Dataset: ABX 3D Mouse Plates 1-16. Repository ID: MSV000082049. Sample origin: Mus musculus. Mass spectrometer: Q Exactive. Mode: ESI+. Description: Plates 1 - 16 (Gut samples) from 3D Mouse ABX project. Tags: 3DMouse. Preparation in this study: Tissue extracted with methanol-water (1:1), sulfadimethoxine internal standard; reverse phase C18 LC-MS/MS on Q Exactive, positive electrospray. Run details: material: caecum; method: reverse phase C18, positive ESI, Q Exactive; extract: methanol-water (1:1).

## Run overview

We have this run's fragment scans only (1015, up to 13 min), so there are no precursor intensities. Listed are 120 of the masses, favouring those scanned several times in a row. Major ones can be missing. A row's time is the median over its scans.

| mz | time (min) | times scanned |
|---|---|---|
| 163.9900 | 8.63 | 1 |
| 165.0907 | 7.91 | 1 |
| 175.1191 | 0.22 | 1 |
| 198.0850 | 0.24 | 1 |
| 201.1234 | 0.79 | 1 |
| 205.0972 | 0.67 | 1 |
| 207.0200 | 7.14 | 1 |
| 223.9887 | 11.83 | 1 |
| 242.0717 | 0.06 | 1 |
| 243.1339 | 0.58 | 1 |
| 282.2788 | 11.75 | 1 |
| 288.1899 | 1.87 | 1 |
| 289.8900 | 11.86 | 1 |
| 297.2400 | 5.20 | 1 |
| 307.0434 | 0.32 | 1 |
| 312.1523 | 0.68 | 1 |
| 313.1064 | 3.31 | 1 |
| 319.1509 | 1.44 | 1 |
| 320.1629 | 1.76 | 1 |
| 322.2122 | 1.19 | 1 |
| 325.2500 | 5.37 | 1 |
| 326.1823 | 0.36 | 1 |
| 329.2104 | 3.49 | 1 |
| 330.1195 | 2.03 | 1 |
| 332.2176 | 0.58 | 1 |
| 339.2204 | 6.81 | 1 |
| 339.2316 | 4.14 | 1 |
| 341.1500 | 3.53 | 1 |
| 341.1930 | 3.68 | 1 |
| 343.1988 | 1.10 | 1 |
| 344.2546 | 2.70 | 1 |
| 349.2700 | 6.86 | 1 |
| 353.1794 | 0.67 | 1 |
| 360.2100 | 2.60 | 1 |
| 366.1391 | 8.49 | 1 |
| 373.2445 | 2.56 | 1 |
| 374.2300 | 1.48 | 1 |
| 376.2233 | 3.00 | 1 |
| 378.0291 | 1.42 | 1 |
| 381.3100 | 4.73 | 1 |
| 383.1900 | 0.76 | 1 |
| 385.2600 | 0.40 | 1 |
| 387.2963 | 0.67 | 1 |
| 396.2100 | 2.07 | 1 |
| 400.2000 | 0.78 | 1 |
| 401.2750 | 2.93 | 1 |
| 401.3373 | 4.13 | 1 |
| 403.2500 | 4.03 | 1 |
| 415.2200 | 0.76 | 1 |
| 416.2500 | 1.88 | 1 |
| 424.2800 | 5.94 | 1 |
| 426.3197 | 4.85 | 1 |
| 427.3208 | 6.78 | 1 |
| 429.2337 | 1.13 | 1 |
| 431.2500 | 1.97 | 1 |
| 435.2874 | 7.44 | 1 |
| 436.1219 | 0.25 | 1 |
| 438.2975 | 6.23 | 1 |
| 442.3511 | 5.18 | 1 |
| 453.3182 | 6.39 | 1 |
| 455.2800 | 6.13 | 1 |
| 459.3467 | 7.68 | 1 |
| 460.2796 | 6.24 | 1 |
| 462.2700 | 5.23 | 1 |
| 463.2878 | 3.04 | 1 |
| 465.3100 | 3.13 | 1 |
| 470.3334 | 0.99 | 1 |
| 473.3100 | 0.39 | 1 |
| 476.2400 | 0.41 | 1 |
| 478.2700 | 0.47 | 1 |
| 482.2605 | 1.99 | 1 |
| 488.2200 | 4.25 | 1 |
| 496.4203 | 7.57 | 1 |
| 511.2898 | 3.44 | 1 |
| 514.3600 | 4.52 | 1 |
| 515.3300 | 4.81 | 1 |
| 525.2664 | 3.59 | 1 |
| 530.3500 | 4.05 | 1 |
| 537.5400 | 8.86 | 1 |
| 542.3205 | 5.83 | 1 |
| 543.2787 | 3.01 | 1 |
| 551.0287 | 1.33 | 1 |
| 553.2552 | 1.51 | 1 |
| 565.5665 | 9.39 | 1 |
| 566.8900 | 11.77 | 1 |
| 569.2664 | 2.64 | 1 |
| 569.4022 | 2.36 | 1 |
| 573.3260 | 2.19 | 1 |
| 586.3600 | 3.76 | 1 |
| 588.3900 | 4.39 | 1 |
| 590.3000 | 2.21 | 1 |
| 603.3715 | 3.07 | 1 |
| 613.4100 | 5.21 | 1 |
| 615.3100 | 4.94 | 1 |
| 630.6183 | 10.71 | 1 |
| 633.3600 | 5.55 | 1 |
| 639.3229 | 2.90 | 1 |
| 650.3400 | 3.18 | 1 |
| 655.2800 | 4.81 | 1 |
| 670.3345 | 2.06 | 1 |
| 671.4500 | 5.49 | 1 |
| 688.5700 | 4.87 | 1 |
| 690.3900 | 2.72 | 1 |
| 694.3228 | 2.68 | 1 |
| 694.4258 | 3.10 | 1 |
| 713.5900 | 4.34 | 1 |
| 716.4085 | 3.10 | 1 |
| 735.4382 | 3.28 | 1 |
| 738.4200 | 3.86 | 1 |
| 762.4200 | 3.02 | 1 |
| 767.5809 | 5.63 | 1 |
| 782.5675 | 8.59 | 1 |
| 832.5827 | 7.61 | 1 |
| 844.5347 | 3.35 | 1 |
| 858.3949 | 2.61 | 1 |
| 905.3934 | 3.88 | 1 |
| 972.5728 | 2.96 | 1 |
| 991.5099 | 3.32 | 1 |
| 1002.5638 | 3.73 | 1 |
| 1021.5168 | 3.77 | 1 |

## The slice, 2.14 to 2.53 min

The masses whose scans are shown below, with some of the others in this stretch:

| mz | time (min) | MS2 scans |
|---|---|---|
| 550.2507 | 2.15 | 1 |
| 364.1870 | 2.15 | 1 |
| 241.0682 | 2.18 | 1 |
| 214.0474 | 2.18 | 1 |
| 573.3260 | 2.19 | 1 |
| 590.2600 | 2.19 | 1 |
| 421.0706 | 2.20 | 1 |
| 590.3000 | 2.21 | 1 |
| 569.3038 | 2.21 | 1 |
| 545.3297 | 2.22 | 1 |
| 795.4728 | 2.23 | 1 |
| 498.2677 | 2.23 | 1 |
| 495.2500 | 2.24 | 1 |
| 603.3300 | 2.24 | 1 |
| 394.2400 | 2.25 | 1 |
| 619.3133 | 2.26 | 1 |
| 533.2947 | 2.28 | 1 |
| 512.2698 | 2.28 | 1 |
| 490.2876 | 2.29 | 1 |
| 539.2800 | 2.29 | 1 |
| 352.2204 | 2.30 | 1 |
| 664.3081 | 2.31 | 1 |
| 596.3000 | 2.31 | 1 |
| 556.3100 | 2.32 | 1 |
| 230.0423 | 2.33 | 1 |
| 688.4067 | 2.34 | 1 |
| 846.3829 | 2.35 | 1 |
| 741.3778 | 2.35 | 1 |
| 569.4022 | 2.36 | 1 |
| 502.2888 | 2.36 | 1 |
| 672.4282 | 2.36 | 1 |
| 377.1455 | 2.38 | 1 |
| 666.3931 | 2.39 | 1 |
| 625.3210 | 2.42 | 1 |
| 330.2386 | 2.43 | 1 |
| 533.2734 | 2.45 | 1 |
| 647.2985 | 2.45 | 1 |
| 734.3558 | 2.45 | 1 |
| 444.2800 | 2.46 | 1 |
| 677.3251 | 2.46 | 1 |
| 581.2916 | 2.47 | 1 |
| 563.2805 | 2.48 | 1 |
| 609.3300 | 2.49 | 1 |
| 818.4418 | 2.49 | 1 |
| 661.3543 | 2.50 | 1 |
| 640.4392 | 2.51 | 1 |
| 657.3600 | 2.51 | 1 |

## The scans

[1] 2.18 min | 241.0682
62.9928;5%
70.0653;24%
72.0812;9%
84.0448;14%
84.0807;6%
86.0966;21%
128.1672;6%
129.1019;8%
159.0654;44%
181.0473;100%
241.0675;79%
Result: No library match. Formula: undetermined. Neutral losses: C2H4O2 to 181.0473. By mass alone: 84.0448 C4H6NO+, 70.0653 C4H8N+. Commonly read as 70.0653 (proline immonium), though other structures fit.

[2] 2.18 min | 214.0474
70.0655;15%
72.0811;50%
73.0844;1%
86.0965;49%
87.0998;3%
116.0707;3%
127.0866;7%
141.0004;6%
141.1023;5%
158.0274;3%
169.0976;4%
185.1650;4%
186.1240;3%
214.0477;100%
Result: Best ion formula, uncertain: C10H9NNaO3+. This ion alone may not settle the call.

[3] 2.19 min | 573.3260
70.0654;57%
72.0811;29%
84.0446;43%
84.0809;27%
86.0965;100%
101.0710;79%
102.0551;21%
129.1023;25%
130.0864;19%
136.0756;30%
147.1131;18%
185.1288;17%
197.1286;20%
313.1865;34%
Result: Likely formula C25H44N6O9 ([M+H]+, ion C25H45N6O9+). This scan alone may not settle the call. Confidence 0.71.
Peak formulas, by exact mass:
- 70.0654 C4H8N+
- 72.0811 C4H10N+
- 84.0446 C4H6NO+
- 84.0809 C5H10N+
- 86.0965 C5H12N+
- 101.0710 C4H9N2O+
- 102.0551 C4H8NO2+
- 130.0864 C6H12NO2+
- 136.0756 C8H10NO+
- 147.1131 C6H15N2O2+
- 185.1288 C9H17N2O2+
- 197.1286 C10H17N2O2+

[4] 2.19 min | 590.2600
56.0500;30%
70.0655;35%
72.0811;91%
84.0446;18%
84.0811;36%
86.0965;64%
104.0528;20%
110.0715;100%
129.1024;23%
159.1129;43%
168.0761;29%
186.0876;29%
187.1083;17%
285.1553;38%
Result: Likely formula C26H35N7O9 ([M+H]+, ion C26H36N7O9+). This scan alone may not settle the call. Confidence 0.72.
Peak formulas, by exact mass:
- 56.0500 C3H6N+
- 70.0655 C4H8N+
- 72.0811 C4H10N+
- 84.0446 C4H6NO+
- 84.0811 C5H10N+
- 86.0965 C5H12N+
- 110.0715 C5H8N3+
- 159.1129 C7H15N2O2+
- 168.0761 C7H10N3O2+
- 186.0876 C7H12N3O3+
- 187.1083 C8H15N2O3+

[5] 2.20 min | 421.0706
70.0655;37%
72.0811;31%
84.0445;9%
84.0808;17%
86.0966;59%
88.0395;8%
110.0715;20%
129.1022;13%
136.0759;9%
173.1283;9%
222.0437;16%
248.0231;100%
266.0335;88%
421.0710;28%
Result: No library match. Candidate ion formulas, none certain: C18H17N2O8S+ 0.20. By mass alone: 136.0759 C8H10NO+, 88.0395 C3H6NO2+, 86.0966 C5H12N+, 84.0808 C5H10N+, 84.0445 C4H6NO+, 72.0811 C4H10N+, 70.0655 C4H8N+. Commonly read as 86.0966 (leucine or isoleucine immonium), 84.0808 (lysine or pipecolate immonium), 70.0655 (proline immonium), though other structures fit.

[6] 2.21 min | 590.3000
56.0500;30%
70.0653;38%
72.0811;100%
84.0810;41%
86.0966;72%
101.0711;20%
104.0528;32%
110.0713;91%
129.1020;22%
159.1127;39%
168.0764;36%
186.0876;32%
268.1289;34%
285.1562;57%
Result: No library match. Formula: undetermined. By mass alone: 168.0764 C7H10N3O2+, 110.0713 C5H8N3+, 101.0711 C4H9N2O+, 86.0966 C5H12N+, 84.0810 C5H10N+, 72.0811 C4H10N+, 70.0653 C4H8N+, 56.0500 C3H6N+. Commonly read as 110.0713 (histidine immonium), 86.0966 (leucine or isoleucine immonium), 84.0810 (lysine or pipecolate immonium), though other structures fit.

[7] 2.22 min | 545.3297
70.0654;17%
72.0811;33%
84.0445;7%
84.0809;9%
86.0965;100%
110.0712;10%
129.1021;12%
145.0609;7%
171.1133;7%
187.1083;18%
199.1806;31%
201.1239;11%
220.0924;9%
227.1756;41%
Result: Best ion formula, uncertain: C24H45N6O8+. Confidence 0.69.
Peak formulas, by exact mass:
- 70.0654 C4H8N+
- 72.0811 C4H10N+
- 84.0445 C4H6NO+
- 84.0809 C5H10N+
- 86.0965 C5H12N+
- 110.0712 C5H8N3+
- 145.0609 C5H9N2O3+
- 171.1133 C8H15N2O2+
- 187.1083 C8H15N2O3+
- 199.1806 C11H23N2O+
- 201.1239 C9H17N2O3+
- 220.0924 C7H14N3O5+
- 227.1756 C12H23N2O2+

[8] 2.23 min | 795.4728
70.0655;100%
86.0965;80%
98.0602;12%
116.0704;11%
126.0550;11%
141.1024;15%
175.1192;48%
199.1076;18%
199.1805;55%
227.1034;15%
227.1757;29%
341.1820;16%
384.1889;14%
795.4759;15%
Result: Best ion formula, uncertain: C36H63N10O10+. This ion alone may not settle the call. Confidence 0.61.
Peak formulas, by exact mass:
- 70.0655 C4H8N+
- 86.0965 C5H12N+
- 98.0602 C5H8NO+
- 116.0704 C5H10NO2+
- 126.0550 C6H8NO2+
- 141.1024 C7H13N2O+
- 175.1192 C6H15N4O2+
- 199.1076 C9H15N2O3+
- 199.1805 C11H23N2O+
- 227.1757 C12H23N2O2+
- 795.4759 precursor

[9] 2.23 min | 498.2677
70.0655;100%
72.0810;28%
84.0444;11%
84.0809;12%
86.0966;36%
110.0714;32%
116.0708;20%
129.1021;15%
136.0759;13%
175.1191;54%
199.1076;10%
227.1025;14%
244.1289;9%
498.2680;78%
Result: Likely formula C21H35N7O7 ([M+H]+, ion C21H36N7O7+). Confidence 0.89. Likely class: Polypeptides.
Peak formulas, by exact mass:
- 70.0655 C4H8N+
- 72.0810 C4H10N+
- 84.0444 C4H6NO+
- 84.0809 C5H10N+
- 86.0966 C5H12N+
- 110.0714 C5H8N3+
- 116.0708 C5H10NO2+
- 136.0759 C8H10NO+
- 175.1191 C6H15N4O2+
- 199.1076 C9H15N2O3+
- 227.1025 C10H15N2O4+
- 244.1289 C10H18N3O4+
- 498.2680 precursor

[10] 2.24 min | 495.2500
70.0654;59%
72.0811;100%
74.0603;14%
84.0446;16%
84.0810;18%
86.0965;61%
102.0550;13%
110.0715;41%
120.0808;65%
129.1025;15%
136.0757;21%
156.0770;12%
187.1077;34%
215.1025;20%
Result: Best ion formula, uncertain: C20H39N4O8S+. This ion alone may not settle the call. Confidence 0.60.
Peak formulas, by exact mass:
- 70.0654 C4H8N+
- 72.0811 C4H10N+
- 74.0603 C3H8NO+
- 84.0446 C4H6NO+
- 84.0810 C5H10N+
- 86.0965 C5H12N+
- 102.0550 C4H8NO2+
- 110.0715 C5H8N3+
- 120.0808 C8H10N+
- 136.0757 C8H10NO+
- 156.0770 C6H10N3O2+
- 187.1077 C8H15N2O3+
- 215.1025 C9H15N2O4+

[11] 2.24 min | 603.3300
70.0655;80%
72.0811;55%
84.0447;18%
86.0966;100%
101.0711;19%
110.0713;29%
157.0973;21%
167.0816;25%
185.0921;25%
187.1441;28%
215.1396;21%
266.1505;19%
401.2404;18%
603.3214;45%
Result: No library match. Formula: undetermined. By mass alone: 157.0973 C7H13N2O2+, 110.0713 C5H8N3+, 101.0711 C4H9N2O+, 86.0966 C5H12N+, 84.0447 C4H6NO+, 72.0811 C4H10N+, 70.0655 C4H8N+. Commonly read as 110.0713 (histidine immonium), 86.0966 (leucine or isoleucine immonium), 84.0447 (glutamate or glutamine fragment), though other structures fit.

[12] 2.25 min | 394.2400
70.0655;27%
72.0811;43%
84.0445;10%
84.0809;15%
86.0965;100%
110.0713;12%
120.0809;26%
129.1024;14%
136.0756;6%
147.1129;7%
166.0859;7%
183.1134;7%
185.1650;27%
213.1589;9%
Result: Best ion formula, uncertain: C16H37NNaO8+. This ion alone may not settle the call. Confidence 0.79.
Peak formulas, by exact mass:
- 70.0655 C4H8N+
- 72.0811 C4H10N+
- 84.0445 C4H6NO+
- 84.0809 C5H10N+
- 86.0965 C5H12N+
- 120.0809 C8H10N+
- 136.0756 C8H10NO+
- 166.0859 C9H12NO2+

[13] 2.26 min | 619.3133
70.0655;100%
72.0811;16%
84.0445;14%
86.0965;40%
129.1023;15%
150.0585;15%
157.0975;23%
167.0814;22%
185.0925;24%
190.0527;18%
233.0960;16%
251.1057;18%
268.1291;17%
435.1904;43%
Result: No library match. Formula: undetermined. By mass alone: 86.0965 C5H12N+, 84.0445 C4H6NO+, 72.0811 C4H10N+, 70.0655 C4H8N+. Commonly read as 86.0965 (leucine or isoleucine immonium), 70.0655 (proline immonium), though other structures fit.

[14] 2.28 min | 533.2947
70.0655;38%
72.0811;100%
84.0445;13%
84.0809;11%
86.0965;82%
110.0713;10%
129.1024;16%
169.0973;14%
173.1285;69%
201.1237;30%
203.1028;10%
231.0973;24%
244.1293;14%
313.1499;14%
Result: Best ion formula, uncertain: C22H41N6O9+. Confidence 0.56.
Peak formulas, by exact mass:
- 70.0655 C4H8N+
- 72.0811 C4H10N+
- 84.0445 C4H6NO+
- 84.0809 C5H10N+
- 86.0965 C5H12N+
- 110.0713 C5H8N3+
- 169.0973 C8H13N2O2+
- 173.1285 C8H17N2O2+
- 201.1237 C9H17N2O3+
- 203.1028 C8H15N2O4+
- 231.0973 C9H15N2O5+
- 244.1293 C10H18N3O4+

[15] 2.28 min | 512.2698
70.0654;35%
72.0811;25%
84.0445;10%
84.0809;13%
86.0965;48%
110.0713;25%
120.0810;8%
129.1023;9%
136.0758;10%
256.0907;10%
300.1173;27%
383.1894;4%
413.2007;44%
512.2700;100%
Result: Best ion formula, uncertain: C21H39N5NaO8+. Confidence 0.69.
Peak formulas, by exact mass:
- 70.0654 C4H8N+
- 72.0811 C4H10N+
- 84.0445 C4H6NO+
- 84.0809 C5H10N+
- 86.0965 C5H12N+
- 110.0713 C5H8N3+
- 120.0810 C8H10N+
- 136.0758 C8H10NO+
- 256.0907 C8H15N3NaO5+
- 300.1173 C10H19N3NaO6+
- 383.1894 C15H28N4NaO6+
- 413.2007 C16H30N4NaO7+ (C5H9NO lost)
- 512.2700 precursor

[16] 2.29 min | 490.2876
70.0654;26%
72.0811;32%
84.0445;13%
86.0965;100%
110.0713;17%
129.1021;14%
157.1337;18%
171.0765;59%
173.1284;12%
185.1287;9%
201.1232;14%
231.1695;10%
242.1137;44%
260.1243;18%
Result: Best ion formula, uncertain: C21H40N5O8+. Confidence 0.69.
Peak formulas, by exact mass:
- 70.0654 C4H8N+
- 72.0811 C4H10N+
- 84.0445 C4H6NO+
- 86.0965 C5H12N+
- 110.0713 C5H8N3+
- 157.1337 C8H17N2O+
- 171.0765 C7H11N2O3+
- 173.1284 C8H17N2O2+
- 185.1287 C9H17N2O2+
- 201.1232 C9H17N2O3+
- 231.1695 C11H23N2O3+
- 242.1137 C10H16N3O4+
- 260.1243 C10H18N3O5+

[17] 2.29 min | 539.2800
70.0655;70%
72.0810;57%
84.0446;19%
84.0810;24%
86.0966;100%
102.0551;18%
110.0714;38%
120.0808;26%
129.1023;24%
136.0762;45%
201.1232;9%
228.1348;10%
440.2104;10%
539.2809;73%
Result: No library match. Formula: undetermined. By mass alone: 136.0762 C8H10NO+, 120.0808 C8H10N+, 102.0551 C4H8NO2+, 86.0966 C5H12N+, 84.0810 C5H10N+, 84.0446 C4H6NO+, 72.0810 C4H10N+, 70.0655 C4H8N+. Commonly read as 136.0762 (tyrosine immonium), 120.0808 (phenylalanine immonium), 86.0966 (leucine or isoleucine immonium), though other structures fit.

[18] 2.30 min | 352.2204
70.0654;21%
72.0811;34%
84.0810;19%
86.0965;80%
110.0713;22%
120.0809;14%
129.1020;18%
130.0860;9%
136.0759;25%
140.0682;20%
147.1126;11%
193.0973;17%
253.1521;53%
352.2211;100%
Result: Likely formula C16H31N3O4 ([M+Na]+, ion C16H31N3NaO4+). Confidence 0.71.
Peak formulas, by exact mass:
- 70.0654 C4H8N+
- 72.0811 C4H10N+
- 84.0810 C5H10N+
- 86.0965 C5H12N+
- 110.0713 C5H8N3+
- 120.0809 C8H10N+
- 130.0860 C6H12NO2+
- 136.0759 C8H10NO+
- 140.0682 C5H11NNaO2+
- 147.1126 C6H15N2O2+
- 193.0973 C10H13N2O2+
- 253.1521 C11H22N2NaO3+ (C5H9NO lost)
- 352.2211 precursor
Possible structures for C16H31N3O4 [M+Na]+ (probability):
- Val-Val-Ile, CCC(C)C(NC(=O)C(NC(=O)C(N)C(C)C)C(C)C)C(=O)O, p=10%
- Val-Val-Leu, CC(C)CC(NC(=O)C(NC(=O)C(N)C(C)C)C(C)C)C(=O)O, p=3%
- something else, p=87%

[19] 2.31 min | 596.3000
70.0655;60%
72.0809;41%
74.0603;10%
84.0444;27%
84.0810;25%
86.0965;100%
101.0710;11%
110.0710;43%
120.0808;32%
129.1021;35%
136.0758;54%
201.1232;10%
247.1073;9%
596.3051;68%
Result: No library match. Formula: undetermined. By mass alone: 136.0758 C8H10NO+, 120.0808 C8H10N+, 110.0710 C5H8N3+, 101.0710 C4H9N2O+, 86.0965 C5H12N+, 84.0810 C5H10N+, 84.0444 C4H6NO+, 74.0603 C3H8NO+, 72.0809 C4H10N+, 70.0655 C4H8N+. Commonly read as 136.0758 (tyrosine immonium), 120.0808 (phenylalanine immonium), 110.0710 (histidine immonium), though other structures fit.

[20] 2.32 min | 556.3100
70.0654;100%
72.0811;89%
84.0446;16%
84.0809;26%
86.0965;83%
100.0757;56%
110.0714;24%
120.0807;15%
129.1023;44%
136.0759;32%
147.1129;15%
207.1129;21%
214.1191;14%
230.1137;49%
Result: Likely formula C24H41N7O8 ([M+H]+, ion C24H42N7O8+). This scan alone may not settle the call. Confidence 0.78.
Peak formulas, by exact mass:
- 70.0654 C4H8N+
- 72.0811 C4H10N+
- 84.0446 C4H6NO+
- 84.0809 C5H10N+
- 86.0965 C5H12N+
- 100.0757 C5H10NO+
- 110.0714 C5H8N3+
- 120.0807 C8H10N+
- 136.0759 C8H10NO+
- 147.1129 C6H15N2O2+
- 207.1129 C11H15N2O2+
- 214.1191 C9H16N3O3+

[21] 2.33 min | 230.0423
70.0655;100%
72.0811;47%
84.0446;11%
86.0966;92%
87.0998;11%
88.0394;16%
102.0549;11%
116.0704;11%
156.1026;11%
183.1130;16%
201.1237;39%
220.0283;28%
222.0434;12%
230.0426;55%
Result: Best ion formula, uncertain: C10H9NNaO4+. This ion alone may not settle the call. Much of the strong signal is not assigned to this ion.

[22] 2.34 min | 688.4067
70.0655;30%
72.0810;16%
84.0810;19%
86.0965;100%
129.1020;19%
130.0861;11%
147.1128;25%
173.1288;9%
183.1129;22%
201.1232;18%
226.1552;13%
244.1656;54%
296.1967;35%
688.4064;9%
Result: Best ion formula, uncertain: C31H58N7O8S+. Confidence 0.71.
Peak formulas, by exact mass:
- 70.0655 C4H8N+
- 72.0810 C4H10N+
- 84.0810 C5H10N+
- 86.0965 C5H12N+
- 130.0861 C6H12NO2+
- 147.1128 C6H15N2O2+
- 173.1288 C8H17N2O2+
- 183.1129 C9H15N2O2+
- 201.1232 C9H17N2O3+
- 226.1552 C11H20N3O2+
- 244.1656 C11H22N3O3+
- 296.1967 C15H26N3O3+
- 688.4064 precursor
Possible structures for C31H57N7O8S [M+H]+ (probability):
- CCC(C)C(NC(=O)C(NC(=O)C(N)C(C)C)C(C)O)C(=O)NC(CCSC)C(=O)N1CCCC1C(=O)NC(CCCCN)C(=O)O, p=21%
- something else, p=79%

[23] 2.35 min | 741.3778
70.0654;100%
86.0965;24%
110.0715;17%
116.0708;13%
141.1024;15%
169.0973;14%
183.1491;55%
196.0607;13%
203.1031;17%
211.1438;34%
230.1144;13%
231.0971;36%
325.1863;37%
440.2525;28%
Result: Best ion formula, uncertain: C32H53N8O12+. Confidence 0.71.
Peak formulas, by exact mass:
- 70.0654 C4H8N+
- 86.0965 C5H12N+
- 110.0715 C5H8N3+
- 116.0708 C5H10NO2+
- 141.1024 C7H13N2O+
- 169.0973 C8H13N2O2+
- 183.1491 C10H19N2O+
- 196.0607 C9H10NO4+
- 211.1438 C11H19N2O2+
- 231.0971 C9H15N2O5+
Possible structures for C32H52N8O12 [M+H]+ (probability):
- CC(C)CC(NC(=O)C1CCCN1C(=O)C(C)NC(=O)C(CCC(=O)O)NC(=O)C(N)C(C)O)C(=O)NC(CC(N)=O)C(=O)N1CCCC1C(=O)O (in silico), p=12%
- something else, p=88%

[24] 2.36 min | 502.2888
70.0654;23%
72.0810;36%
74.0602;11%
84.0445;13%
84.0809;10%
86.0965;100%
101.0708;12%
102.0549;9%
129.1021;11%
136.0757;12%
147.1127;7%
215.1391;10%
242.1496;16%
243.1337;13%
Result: Best ion formula, uncertain: C22H40N5O8+. Confidence 0.68.
Peak formulas, by exact mass:
- 70.0654 C4H8N+
- 72.0810 C4H10N+
- 74.0602 C3H8NO+
- 84.0445 C4H6NO+
- 84.0809 C5H10N+
- 86.0965 C5H12N+
- 101.0708 C4H9N2O+
- 102.0549 C4H8NO2+
- 136.0757 C8H10NO+
- 147.1127 C6H15N2O2+
- 215.1391 C10H19N2O3+
- 242.1496 C11H20N3O3+
- 243.1337 C11H19N2O4+

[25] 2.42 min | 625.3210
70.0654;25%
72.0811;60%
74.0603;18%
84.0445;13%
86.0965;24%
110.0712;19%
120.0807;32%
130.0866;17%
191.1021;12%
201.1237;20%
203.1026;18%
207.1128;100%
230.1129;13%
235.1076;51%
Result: Best ion formula, uncertain: C28H45N6O10+. Confidence 0.82.
Peak formulas, by exact mass:
- 70.0654 C4H8N+
- 72.0811 C4H10N+
- 74.0603 C3H8NO+
- 84.0445 C4H6NO+
- 86.0965 C5H12N+
- 110.0712 C5H8N3+
- 120.0807 C8H10N+
- 130.0866 C6H12NO2+
- 191.1021 C7H15N2O4+
- 201.1237 C9H17N2O3+
- 203.1026 C8H15N2O4+
- 207.1128 C11H15N2O2+
- 230.1129 C9H16N3O4+
- 235.1076 C12H15N2O3+

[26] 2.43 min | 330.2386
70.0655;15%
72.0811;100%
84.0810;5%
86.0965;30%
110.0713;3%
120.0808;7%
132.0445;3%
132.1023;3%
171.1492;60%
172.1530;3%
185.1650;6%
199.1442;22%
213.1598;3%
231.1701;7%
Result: Likely formula C16H31N3O4 ([M+H]+, ion C16H32N3O4+). Confidence 0.98.
Peak formulas, by exact mass:
- 70.0655 C4H8N+
- 72.0811 C4H10N+
- 84.0810 C5H10N+
- 86.0965 C5H12N+
- 120.0808 C8H10N+
- 171.1492 C9H19N2O+
- 185.1650 C10H21N2O+
- 199.1442 C10H19N2O2+
- 231.1701 C11H23N2O3+ (C5H9NO lost)
Possible structures for C16H31N3O4 [M+H]+ (probability):
- Val-Val-Leu, CC(C)CC(NC(=O)C(NC(=O)C(N)C(C)C)C(C)C)C(=O)O, p=29%
- Val-Val-Ile, CCC(C)C(NC(=O)C(NC(=O)C(N)C(C)C)C(C)C)C(=O)O, p=18%
- something else, p=53%

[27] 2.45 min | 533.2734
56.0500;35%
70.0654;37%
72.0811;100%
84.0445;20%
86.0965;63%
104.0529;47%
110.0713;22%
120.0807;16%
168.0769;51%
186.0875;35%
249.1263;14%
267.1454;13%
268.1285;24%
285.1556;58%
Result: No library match. Formula: undetermined. By mass alone: 120.0807 C8H10N+, 110.0713 C5H8N3+, 86.0965 C5H12N+, 84.0445 C4H6NO+, 72.0811 C4H10N+, 70.0654 C4H8N+, 56.0500 C3H6N+. Commonly read as 120.0807 (phenylalanine immonium), 110.0713 (histidine immonium), 86.0965 (leucine or isoleucine immonium), though other structures fit.

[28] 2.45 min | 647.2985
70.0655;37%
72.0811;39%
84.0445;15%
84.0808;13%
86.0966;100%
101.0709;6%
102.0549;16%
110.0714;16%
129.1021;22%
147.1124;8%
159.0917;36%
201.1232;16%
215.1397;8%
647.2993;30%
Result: Best ion formula, uncertain: C28H44N6NaO10+. This ion alone may not settle the call. Confidence 0.73.
Peak formulas, by exact mass:
- 70.0655 C4H8N+
- 72.0811 C4H10N+
- 84.0445 C4H6NO+
- 84.0808 C5H10N+
- 86.0966 C5H12N+
- 101.0709 C4H9N2O+
- 102.0549 C4H8NO2+
- 110.0714 C5H8N3+
- 147.1124 C6H15N2O2+
- 159.0917 C10H11N2+
- 201.1232 C9H17N2O3+
- 647.2993 precursor

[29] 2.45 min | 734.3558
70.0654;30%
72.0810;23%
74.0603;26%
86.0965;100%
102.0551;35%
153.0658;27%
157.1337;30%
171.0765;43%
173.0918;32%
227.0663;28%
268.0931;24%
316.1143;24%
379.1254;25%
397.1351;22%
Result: Likely formula C30H51N7O14 ([M+H]+, ion C30H52N7O14+). Confidence 0.87. Likely class: Polypeptides.
Peak formulas, by exact mass:
- 70.0654 C4H8N+
- 72.0810 C4H10N+
- 74.0603 C3H8NO+
- 86.0965 C5H12N+
- 102.0551 C4H8NO2+
- 153.0658 C7H9N2O2+
- 157.1337 C8H17N2O+
- 171.0765 C7H11N2O3+
- 173.0918 C7H13N2O3+
- 227.0663 C9H11N2O5+

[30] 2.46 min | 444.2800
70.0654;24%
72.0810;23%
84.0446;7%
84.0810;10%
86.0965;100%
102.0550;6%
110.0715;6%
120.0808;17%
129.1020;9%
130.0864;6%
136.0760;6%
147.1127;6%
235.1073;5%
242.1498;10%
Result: Best ion formula, uncertain: C20H38N5O6+. Confidence 0.69.
Peak formulas, by exact mass:
- 70.0654 C4H8N+
- 72.0810 C4H10N+
- 84.0446 C4H6NO+
- 84.0810 C5H10N+
- 86.0965 C5H12N+
- 102.0550 C4H8NO2+
- 110.0715 C5H8N3+
- 120.0808 C8H10N+
- 130.0864 C6H12NO2+
- 136.0760 C8H10NO+
- 147.1127 C6H15N2O2+
- 235.1073 C12H15N2O3+
- 242.1498 C11H20N3O3+

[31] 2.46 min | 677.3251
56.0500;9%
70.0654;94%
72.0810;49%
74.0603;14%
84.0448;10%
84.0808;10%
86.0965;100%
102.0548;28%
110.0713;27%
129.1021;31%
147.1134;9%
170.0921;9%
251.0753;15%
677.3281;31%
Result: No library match. Formula: undetermined. By mass alone: 170.0921 C7H12N3O2+, 110.0713 C5H8N3+, 102.0548 C4H8NO2+, 86.0965 C5H12N+, 84.0808 C5H10N+, 84.0448 C4H6NO+, 74.0603 C3H8NO+, 72.0810 C4H10N+, 70.0654 C4H8N+, 56.0500 C3H6N+. Commonly read as 110.0713 (histidine immonium), 86.0965 (leucine or isoleucine immonium), 70.0654 (proline immonium), though other structures fit.

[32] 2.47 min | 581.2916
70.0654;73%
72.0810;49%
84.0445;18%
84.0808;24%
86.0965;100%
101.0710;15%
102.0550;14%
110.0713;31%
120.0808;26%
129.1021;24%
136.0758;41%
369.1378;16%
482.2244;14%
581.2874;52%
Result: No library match. Formula: undetermined. By mass alone: 136.0758 C8H10NO+, 120.0808 C8H10N+, 110.0713 C5H8N3+, 102.0550 C4H8NO2+, 101.0710 C4H9N2O+, 86.0965 C5H12N+, 84.0808 C5H10N+, 84.0445 C4H6NO+, 72.0810 C4H10N+, 70.0654 C4H8N+. Commonly read as 136.0758 (tyrosine immonium), 120.0808 (phenylalanine immonium), 110.0713 (histidine immonium), though other structures fit.

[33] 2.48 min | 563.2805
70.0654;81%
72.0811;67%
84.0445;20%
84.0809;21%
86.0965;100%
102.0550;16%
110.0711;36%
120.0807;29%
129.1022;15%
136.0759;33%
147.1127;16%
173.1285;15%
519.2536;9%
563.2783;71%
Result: Best ion formula, uncertain: C24H40N6NaO8+. Confidence 0.65.
Peak formulas, by exact mass:
- 70.0654 C4H8N+
- 72.0811 C4H10N+
- 84.0445 C4H6NO+
- 84.0809 C5H10N+
- 86.0965 C5H12N+
- 102.0550 C4H8NO2+
- 110.0711 C5H8N3+
- 120.0807 C8H10N+
- 136.0759 C8H10NO+
- 147.1127 C6H15N2O2+
- 173.1285 C8H17N2O2+
- 563.2783 precursor

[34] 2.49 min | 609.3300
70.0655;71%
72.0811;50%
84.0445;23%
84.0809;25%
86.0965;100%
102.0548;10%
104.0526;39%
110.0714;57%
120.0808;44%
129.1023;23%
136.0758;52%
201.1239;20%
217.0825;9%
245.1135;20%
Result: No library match. Formula: undetermined. By mass alone: 136.0758 C8H10NO+, 120.0808 C8H10N+, 102.0548 C4H8NO2+, 86.0965 C5H12N+, 84.0809 C5H10N+, 84.0445 C4H6NO+, 72.0811 C4H10N+, 70.0655 C4H8N+. Commonly read as 136.0758 (tyrosine immonium), 120.0808 (phenylalanine immonium), 86.0965 (leucine or isoleucine immonium), though other structures fit.

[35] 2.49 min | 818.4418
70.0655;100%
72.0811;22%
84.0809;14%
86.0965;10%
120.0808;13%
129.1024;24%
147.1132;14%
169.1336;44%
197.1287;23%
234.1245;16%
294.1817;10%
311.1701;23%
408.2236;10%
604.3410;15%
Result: Tentatively CC(C)C(N)C(=O)NC(CC(=O)O)C(=O)N1CCCC1C(=O)NC(C(=O)NC(CC(N)=O)C(=O)NC(Cc1ccccc1)C(=O)NC(CCCCN)C(=O)O)C(C)C or a related isomer (C38H59N9O11, [M+H]+). Confidence 0.61.
Peak formulas, by exact mass:
- 70.0655 C4H8N+
- 72.0811 C4H10N+
- 84.0809 C5H10N+
- 86.0965 C5H12N+
- 120.0808 C8H10N+
- 147.1132 C6H15N2O2+
- 169.1336 C9H17N2O+
- 197.1287 C10H17N2O2+
- 234.1245 C12H16N3O2+
- 294.1817 C15H24N3O3+

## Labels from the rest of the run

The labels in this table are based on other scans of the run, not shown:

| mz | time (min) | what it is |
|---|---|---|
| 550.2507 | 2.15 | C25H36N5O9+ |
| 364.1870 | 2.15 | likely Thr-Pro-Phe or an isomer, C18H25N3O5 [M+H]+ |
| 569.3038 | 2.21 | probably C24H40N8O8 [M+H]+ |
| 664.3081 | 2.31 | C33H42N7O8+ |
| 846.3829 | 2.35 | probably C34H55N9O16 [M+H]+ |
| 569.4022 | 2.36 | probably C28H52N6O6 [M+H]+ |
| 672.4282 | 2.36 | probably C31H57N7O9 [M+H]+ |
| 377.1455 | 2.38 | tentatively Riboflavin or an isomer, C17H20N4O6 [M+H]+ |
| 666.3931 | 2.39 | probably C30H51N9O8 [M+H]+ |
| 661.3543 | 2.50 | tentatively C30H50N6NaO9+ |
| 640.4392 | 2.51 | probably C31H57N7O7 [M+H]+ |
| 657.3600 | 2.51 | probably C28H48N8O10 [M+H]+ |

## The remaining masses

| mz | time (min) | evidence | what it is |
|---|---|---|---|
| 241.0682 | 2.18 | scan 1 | not assigned |
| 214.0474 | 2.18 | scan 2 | tentatively C10H9NNaO3+ |
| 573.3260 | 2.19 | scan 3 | probably C25H44N6O9 [M+H]+ |
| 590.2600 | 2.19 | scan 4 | probably C26H35N7O9 [M+H]+ |
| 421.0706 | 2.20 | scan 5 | not assigned |
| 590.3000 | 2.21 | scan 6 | not assigned |
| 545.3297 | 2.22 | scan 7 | tentatively C24H45N6O8+ |
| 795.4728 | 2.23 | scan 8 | tentatively C36H63N10O10+ |
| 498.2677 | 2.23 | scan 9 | probably C21H35N7O7 [M+H]+ |
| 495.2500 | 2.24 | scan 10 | tentatively C20H39N4O8S+ |
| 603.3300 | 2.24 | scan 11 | not assigned |
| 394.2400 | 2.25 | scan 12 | tentatively C16H37NNaO8+ |
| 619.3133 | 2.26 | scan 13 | not assigned |
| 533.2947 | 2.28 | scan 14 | tentatively C22H41N6O9+ |
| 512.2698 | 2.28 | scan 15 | tentatively C21H39N5NaO8+ |
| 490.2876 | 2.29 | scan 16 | tentatively C21H40N5O8+ |
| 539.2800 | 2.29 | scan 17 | not assigned |
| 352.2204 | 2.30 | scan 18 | probably C16H31N3O4 [M+Na]+ |
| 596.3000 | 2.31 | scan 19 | not assigned |
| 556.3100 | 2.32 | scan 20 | probably C24H41N7O8 [M+H]+ |
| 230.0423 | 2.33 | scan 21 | tentatively C10H9NNaO4+ (the spectrum may be mixed) |
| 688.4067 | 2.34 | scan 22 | tentatively C31H58N7O8S+ |
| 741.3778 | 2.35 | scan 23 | tentatively C32H53N8O12+ |
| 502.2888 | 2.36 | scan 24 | tentatively C22H40N5O8+ |
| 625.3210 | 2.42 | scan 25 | tentatively C28H45N6O10+ |
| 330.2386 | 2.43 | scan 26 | probably C16H31N3O4 [M+H]+ |
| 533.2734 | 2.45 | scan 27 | not assigned |
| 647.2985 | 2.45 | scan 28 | tentatively C28H44N6NaO10+ |
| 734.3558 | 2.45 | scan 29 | probably C30H51N7O14 [M+H]+ |
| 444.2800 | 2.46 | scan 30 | tentatively C20H38N5O6+ |
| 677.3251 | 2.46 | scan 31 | not assigned |
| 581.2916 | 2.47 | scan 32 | not assigned |
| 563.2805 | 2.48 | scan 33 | tentatively C24H40N6NaO8+ |
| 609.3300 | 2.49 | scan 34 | not assigned |
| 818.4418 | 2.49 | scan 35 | tentatively CC(C)C(N)C(=O)NC(CC(=O)O)C(=O)N1CCCC1C(=O)NC(C(=O)NC(CC(N)=O)C(=O)NC(Cc1ccccc1)C(=O)NC(CCCCN)C(=O)O)C(C)C or an isomer, C38H59N9O11 [M+H]+ |